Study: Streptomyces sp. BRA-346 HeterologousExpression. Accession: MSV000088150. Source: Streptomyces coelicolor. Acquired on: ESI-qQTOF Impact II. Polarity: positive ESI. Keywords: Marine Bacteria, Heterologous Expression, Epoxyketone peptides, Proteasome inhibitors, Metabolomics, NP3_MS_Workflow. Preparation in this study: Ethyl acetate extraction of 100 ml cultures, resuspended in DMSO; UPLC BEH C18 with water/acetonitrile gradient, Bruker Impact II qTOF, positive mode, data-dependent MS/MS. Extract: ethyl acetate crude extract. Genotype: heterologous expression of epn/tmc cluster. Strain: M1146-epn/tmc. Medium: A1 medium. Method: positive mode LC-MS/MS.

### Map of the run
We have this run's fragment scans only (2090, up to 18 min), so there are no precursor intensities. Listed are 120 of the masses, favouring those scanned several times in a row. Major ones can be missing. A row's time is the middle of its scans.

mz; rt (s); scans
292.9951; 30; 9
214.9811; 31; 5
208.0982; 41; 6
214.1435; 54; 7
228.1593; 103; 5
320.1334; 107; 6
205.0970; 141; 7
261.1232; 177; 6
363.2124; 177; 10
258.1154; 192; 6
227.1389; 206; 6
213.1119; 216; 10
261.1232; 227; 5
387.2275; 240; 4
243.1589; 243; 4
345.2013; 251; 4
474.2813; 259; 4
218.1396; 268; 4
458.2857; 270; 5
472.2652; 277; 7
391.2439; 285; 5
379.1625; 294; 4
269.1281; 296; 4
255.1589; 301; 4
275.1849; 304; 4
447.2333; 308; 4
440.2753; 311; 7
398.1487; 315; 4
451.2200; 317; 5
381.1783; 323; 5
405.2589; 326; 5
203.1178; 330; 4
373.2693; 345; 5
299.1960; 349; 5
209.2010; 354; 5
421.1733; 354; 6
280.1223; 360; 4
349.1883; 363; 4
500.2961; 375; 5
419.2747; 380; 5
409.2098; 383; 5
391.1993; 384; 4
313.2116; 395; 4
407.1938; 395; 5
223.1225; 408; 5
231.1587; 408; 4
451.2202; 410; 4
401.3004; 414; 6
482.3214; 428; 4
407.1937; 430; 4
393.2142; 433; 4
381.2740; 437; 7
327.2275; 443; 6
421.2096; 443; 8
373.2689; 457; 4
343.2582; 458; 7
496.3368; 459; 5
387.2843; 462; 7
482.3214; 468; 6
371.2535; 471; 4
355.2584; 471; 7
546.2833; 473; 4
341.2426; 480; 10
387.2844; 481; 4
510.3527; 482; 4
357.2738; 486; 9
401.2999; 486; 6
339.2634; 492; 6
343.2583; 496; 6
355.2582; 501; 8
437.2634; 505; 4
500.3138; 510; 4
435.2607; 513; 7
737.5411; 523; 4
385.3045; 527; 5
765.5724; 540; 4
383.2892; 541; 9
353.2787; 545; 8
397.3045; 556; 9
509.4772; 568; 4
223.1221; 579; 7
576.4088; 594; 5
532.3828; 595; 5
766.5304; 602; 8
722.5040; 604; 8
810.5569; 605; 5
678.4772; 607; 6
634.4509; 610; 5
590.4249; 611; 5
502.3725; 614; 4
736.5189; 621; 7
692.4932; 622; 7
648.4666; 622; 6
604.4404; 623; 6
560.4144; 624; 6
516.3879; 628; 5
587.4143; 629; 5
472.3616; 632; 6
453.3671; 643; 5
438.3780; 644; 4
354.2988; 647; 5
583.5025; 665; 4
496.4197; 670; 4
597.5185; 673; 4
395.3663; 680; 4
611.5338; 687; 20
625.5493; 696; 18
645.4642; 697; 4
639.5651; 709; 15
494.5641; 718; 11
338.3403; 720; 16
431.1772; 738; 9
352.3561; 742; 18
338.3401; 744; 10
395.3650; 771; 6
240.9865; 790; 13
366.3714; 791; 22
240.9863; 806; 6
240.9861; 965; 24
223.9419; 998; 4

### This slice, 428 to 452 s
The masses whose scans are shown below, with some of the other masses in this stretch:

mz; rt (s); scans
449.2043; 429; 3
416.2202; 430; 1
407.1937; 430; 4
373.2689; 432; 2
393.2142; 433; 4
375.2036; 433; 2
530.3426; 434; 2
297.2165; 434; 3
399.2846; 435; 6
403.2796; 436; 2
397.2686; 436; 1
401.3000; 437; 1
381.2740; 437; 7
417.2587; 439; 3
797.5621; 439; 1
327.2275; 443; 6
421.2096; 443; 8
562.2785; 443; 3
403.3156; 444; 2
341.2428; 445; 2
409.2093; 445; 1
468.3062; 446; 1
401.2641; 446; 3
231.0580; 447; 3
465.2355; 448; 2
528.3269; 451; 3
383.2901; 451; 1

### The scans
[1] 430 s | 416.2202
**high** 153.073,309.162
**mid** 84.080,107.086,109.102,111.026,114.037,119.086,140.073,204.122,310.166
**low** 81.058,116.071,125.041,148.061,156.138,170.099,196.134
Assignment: Low-mass fragments fit 119.086 C9H11+, 116.071 C5H10NO2+, 109.102 C8H13+, 107.086 C8H11+, 84.080 C5H10N+. Ranked ion formulas (unconfirmed): C19H34N3O5S+ 0.14.

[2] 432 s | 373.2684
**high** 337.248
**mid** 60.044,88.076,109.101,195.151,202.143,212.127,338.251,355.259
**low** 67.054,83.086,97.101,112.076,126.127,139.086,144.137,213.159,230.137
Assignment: Ion C19H37N2O5+, likely [M+H]+ of C19H36N2O5; structure open.
Annotated peaks:
355.259 C19H35N2O4+ (loss of H2O)
337.248 C19H33N2O3+ (loss of 2 H2O)
230.137 C11H20NO4+ (loss of C8H17NO)
213.159 C11H21N2O2+ (loss of C8H16O3)
212.127 C11H18NO3+ (loss of C8H19NO2)
202.143 C10H20NO3+ (loss of C9H17NO2)
195.151 C11H19N2O+ (loss of C8H18O4)
144.137 C8H18NO+
139.086 C7H11N2O+
126.127 C8H16N+
109.101 C8H13+
97.101 C7H13+
88.076 C4H10NO+
83.086 C6H11+
60.044 C2H6NO+

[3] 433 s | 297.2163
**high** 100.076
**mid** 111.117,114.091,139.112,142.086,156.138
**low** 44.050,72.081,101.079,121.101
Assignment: Ranked ion formulas (unconfirmed): C16H29N2O3+ 0.59. If right, neutral C16H28N2O3, [M+H]+. Under C16H29N2O3+: peaks explained: 156.138 C9H18NO+, 142.086 C7H12NO2+, 139.112 C9H15O+, 121.101 C9H13+, 114.091 C6H12NO+, 111.117 C8H15+, 100.076 C5H10NO+, 72.081 C4H10N+.

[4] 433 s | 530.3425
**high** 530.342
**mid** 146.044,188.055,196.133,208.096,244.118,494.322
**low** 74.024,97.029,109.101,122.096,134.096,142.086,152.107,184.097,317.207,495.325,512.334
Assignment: Mass differences fit H2O to 512.334, 2 H2O to 494.322. Low-mass fragments fit 134.096 C9H12N+, 122.096 C8H12N+, 74.024 C2H4NO2+.

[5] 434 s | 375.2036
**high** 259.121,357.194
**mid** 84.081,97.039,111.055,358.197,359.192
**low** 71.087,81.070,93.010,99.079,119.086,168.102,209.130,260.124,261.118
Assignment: Mass differences fit H2O to 357.194. Ranked ion formulas (unconfirmed): C21H28FN2O3+ 0.60; C19H27N4O4+ 0.09. If right, neutral C21H27FN2O3, [M+H]+. Under C21H28FN2O3+: assigned ions: 357.194 C21H26FN2O2+, 259.121 C18H15N2+, 99.079 C6H11O+, 97.039 C4H5N2O+, 84.081 C5H10N+, 71.087 C5H11+.

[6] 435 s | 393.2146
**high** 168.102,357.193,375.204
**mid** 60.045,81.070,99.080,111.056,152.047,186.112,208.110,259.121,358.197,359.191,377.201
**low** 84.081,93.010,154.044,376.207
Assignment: Mass differences fit H2O to 375.204, 2 H2O to 357.193. Low-mass fragments fit 111.056 C5H7N2O+, 84.081 C5H10N+, 81.070 C6H9+, 60.045 C2H6NO+.

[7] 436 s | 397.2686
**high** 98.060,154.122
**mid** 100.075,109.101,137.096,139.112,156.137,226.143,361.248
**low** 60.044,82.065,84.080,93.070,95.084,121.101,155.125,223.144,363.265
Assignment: Ion formula probably C21H37N2O5+. Class: Carboxylic acids and derivatives.
Chance of each structure for C21H36N2O5 [M+H]+:
CCOC(=O)CC1(CNC(=O)NCC2(CC(=O)O)CCCCC2)CCCCC1 (in silico) 21%
other 79%
Annotated peaks:
361.248 C21H33N2O3+ (loss of 2 H2O)
226.143 C12H20NO3+ (loss of C9H17NO2)
223.144 C12H19N2O2+ (loss of C9H18O3)
156.137 C9H18NO+
154.122 C9H16NO+
139.112 C9H15O+
137.096 C9H13O+
121.101 C9H13+
109.101 C8H13+
100.075 C5H10NO+
98.060 C5H8NO+
95.084 C7H11+
93.070 C7H9+
84.080 C5H10N+
82.065 C5H8N+
60.044 C2H6NO+

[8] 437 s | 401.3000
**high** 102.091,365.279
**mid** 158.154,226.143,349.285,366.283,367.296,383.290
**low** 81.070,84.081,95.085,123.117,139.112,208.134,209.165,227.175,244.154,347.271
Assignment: Ion C21H41N2O5+, likely [M+H]+ of C21H40N2O5; structure open.
Annotated peaks:
383.290 C21H39N2O4+ (loss of H2O)
365.279 C21H37N2O3+ (loss of 2 H2O)
347.271 C21H35N2O2+ (loss of 3 H2O)
244.154 C12H22NO4+ (loss of C9H19NO)
227.175 C12H23N2O2+ (loss of C9H18O3)
226.143 C12H20NO3+ (loss of C9H21NO2)
209.165 C12H21N2O+ (loss of C9H20O4)
208.134 C12H18NO2+
158.154 C9H20NO+
139.112 C9H15O+
123.117 C9H15+
102.091 C5H12NO+
95.085 C7H11+
84.081 C5H10N+
81.070 C6H9+

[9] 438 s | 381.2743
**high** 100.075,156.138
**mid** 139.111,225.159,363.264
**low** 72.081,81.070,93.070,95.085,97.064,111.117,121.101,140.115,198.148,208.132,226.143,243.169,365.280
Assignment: Ion formula probably C21H37N2O4+.
Annotated peaks:
363.264 C21H35N2O3+ (loss of H2O)
243.169 C12H23N2O3+ (loss of C9H14O)
226.143 C12H20NO3+ (loss of C9H17NO)
225.159 C12H21N2O2+ (loss of C9H16O2)
208.132 C12H18NO2+ (loss of C9H19NO2)
198.148 C11H20NO2+ (loss of C10H17NO2)
156.138 C9H18NO+
139.111 C9H15O+
121.101 C9H13+
111.117 C8H15+
100.075 C5H10NO+
95.085 C7H11+
93.070 C7H9+
81.070 C6H9+
72.081 C4H10N+

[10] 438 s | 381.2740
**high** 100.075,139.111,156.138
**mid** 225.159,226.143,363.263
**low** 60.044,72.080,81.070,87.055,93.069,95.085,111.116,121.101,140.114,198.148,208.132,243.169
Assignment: Ion formula probably C21H37N2O4+.
Annotated peaks:
363.263 C21H35N2O3+ (loss of H2O)
243.169 C12H23N2O3+ (loss of C9H14O)
226.143 C12H20NO3+ (loss of C9H17NO)
225.159 C12H21N2O2+ (loss of C9H16O2)
208.132 C12H18NO2+ (loss of C9H19NO2)
198.148 C11H20NO2+ (loss of C10H17NO2)
156.138 C9H18NO+
139.111 C9H15O+
121.101 C9H13+
111.116 C8H15+
100.075 C5H10NO+
95.085 C7H11+
93.069 C7H9+
87.055 C3H7N2O+
81.070 C6H9+
72.080 C4H10N+
60.044 C2H6NO+

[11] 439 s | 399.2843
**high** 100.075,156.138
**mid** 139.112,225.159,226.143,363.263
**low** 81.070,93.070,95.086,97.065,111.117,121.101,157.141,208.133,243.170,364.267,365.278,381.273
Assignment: Composition C21H39N2O5+; not identified further.
Annotated peaks:
381.273 C21H37N2O4+ (loss of H2O)
363.263 C21H35N2O3+ (loss of 2 H2O)
243.170 C12H23N2O3+ (loss of C9H16O2)
226.143 C12H20NO3+ (loss of C9H19NO2)
225.159 C12H21N2O2+ (loss of C9H18O3)
208.133 C12H18NO2+ (loss of C9H21NO3)
156.138 C9H18NO+
139.112 C9H15O+
121.101 C9H13+
111.117 C8H15+
100.075 C5H10NO+
97.065 C6H9O+
95.086 C7H11+
93.070 C7H9+
81.070 C6H9+

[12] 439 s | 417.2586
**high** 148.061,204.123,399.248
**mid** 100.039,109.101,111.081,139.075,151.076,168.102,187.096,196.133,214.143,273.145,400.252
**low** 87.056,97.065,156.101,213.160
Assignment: Ion C20H37N2O7+, likely [M+H]+ of C20H36N2O7; structure open. Class: Carboxylic acids and derivatives.
Annotated peaks:
399.248 C20H35N2O6+ (loss of H2O)
273.145 C12H21N2O5+ (loss of C8H16O2)
214.143 C11H20NO3+
213.160 C11H21N2O2+
204.123 C9H18NO4+
196.133 C11H18NO2+
187.096 C9H15O4+
168.102 C9H14NO2+
156.101 C8H14NO2+
151.076 C9H11O2+
148.061 C5H10NO4+
139.075 C8H11O2+
111.081 C7H11O+
109.101 C8H13+
100.039 C4H6NO2+
97.065 C6H9O+
87.056 C3H7N2O+

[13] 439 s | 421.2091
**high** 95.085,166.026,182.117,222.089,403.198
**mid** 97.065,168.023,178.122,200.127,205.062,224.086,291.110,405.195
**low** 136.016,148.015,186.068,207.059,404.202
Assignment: Mass differences fit H2O to 403.198.

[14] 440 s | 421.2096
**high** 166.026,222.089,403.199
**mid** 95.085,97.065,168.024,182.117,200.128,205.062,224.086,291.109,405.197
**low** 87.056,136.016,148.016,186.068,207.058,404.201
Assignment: Mass differences fit H2O to 403.199. Low-mass fragments fit 87.056 C3H7N2O+.

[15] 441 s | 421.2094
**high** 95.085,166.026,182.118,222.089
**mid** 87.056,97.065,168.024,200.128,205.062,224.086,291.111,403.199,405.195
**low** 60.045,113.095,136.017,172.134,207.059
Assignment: Mass differences fit H2O to 403.199. Low-mass fragments fit 95.085 C7H11+, 87.056 C3H7N2O+, 60.045 C2H6NO+. Ranked ion formulas (unconfirmed): C17H33N4O6S+ 0.14.

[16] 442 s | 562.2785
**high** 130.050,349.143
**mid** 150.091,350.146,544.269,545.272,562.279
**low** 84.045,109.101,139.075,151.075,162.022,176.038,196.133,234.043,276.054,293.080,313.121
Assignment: Mass differences fit H2O to 544.269. Low-mass fragments fit 130.050 C5H8NO3+. Ranked ion formulas (unconfirmed): C26H45NO10P+ 0.17.

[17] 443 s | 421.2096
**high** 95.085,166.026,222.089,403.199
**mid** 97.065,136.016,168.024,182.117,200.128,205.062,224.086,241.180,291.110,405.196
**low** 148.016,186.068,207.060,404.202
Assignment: Mass differences fit H2O to 403.199. Low-mass fragments fit 95.085 C7H11+.

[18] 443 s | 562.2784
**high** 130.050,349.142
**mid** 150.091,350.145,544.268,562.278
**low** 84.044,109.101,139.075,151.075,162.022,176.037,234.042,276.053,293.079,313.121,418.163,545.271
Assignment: Mass differences fit H2O to 544.268. Low-mass fragments fit 130.050 C5H8NO3+.

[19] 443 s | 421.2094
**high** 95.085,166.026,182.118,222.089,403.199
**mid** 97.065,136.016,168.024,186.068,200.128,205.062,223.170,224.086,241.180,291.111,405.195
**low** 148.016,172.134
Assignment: Mass differences fit H2O to 403.199. Low-mass fragments fit 95.085 C7H11+. Ranked ion formulas (unconfirmed): C25H29N2O4+ 0.43; C20H29N4O6+ 0.10.

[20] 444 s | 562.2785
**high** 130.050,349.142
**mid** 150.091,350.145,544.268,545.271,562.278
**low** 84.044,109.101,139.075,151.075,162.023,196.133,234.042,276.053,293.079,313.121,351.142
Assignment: Mass differences fit H2O to 544.268. Low-mass fragments fit 130.050 C5H8NO3+. Ranked ion formulas (unconfirmed): C26H45NO10P+ 0.17.

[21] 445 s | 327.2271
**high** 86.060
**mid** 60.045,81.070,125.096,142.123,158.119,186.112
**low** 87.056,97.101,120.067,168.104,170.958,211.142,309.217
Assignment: Ion C17H31N2O4+, likely [M+H]+ of C17H30N2O4; structure open.
Annotated peaks:
309.217 C17H29N2O3+ (loss of H2O)
211.142 C11H19N2O2+ (loss of C6H12O2)
186.112 C9H16NO3+ (loss of C8H15NO)
158.119 C8H16NO2+ (loss of C9H15NO2)
142.123 C8H16NO+ (loss of C9H15NO3)
125.096 C8H13O+
97.101 C7H13+
87.056 C3H7N2O+
86.060 C4H8NO+
81.070 C6H9+
60.045 C2H6NO+

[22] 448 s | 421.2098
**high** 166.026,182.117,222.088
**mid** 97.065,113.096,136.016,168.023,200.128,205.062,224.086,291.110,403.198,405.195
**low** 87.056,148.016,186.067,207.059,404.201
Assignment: Mass differences fit H2O to 403.198. Low-mass fragments fit 87.056 C3H7N2O+.

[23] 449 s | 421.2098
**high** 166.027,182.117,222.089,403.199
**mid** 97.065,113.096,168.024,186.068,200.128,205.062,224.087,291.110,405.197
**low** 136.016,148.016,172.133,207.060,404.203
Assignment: Mass differences fit H2O to 403.199.

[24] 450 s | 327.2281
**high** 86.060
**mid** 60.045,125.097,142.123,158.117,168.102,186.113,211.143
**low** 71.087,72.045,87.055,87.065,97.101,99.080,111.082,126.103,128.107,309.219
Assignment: Ion C17H31N2O4+, likely [M+H]+ of C17H30N2O4; structure open.
Annotated peaks:
309.219 C17H29N2O3+ (loss of H2O)
211.143 C11H19N2O2+ (loss of C6H12O2)
186.113 C9H16NO3+ (loss of C8H15NO)
168.102 C9H14NO2+ (loss of C8H17NO2)
158.117 C8H16NO2+ (loss of C9H15NO2)
142.123 C8H16NO+ (loss of C9H15NO3)
128.107 C7H14NO+ (loss of C10H17NO3)
125.097 C8H13O+
99.080 C6H11O+
97.101 C7H13+
87.055 C3H7N2O+
86.060 C4H8NO+
72.045 C3H6NO+
60.045 C2H6NO+

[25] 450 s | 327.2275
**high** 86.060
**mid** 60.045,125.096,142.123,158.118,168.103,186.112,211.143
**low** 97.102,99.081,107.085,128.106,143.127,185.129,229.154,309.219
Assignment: Ion C17H31N2O4+, likely [M+H]+ of C17H30N2O4; structure open.
Annotated peaks:
211.143 C11H19N2O2+ (loss of C6H12O2)
186.112 C9H16NO3+ (loss of C8H15NO)
168.103 C9H14NO2+ (loss of C8H17NO2)
158.118 C8H16NO2+ (loss of C9H15NO2)
142.123 C8H16NO+ (loss of C9H15NO3)
125.096 C8H13O+
107.085 C8H11+
99.081 C6H11O+
97.102 C7H13+
86.060 C4H8NO+
60.045 C2H6NO+

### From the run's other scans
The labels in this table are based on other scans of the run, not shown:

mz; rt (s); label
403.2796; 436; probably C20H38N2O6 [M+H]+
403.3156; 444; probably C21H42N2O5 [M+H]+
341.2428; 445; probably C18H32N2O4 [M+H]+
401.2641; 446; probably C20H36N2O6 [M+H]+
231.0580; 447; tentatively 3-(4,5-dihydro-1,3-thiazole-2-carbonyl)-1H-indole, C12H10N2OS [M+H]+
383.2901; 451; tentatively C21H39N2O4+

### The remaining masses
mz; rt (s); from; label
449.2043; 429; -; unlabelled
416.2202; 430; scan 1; unlabelled
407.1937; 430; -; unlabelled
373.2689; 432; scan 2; probably C19H36N2O5 [M+H]+
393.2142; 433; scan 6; unlabelled
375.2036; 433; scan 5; unlabelled
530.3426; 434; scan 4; unlabelled
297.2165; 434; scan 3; unlabelled
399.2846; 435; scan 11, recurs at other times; C21H39N2O5+ (perhaps background, or a peak's tail)
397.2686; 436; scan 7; tentatively C21H37N2O5+
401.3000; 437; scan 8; probably C21H40N2O5 [M+H]+
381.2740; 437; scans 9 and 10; tentatively C21H37N2O4+
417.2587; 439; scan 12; probably C20H36N2O7 [M+H]+
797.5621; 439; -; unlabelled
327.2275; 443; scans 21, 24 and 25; probably C17H30N2O4 [M+H]+
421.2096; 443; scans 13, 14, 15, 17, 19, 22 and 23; unlabelled
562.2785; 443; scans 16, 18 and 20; unlabelled
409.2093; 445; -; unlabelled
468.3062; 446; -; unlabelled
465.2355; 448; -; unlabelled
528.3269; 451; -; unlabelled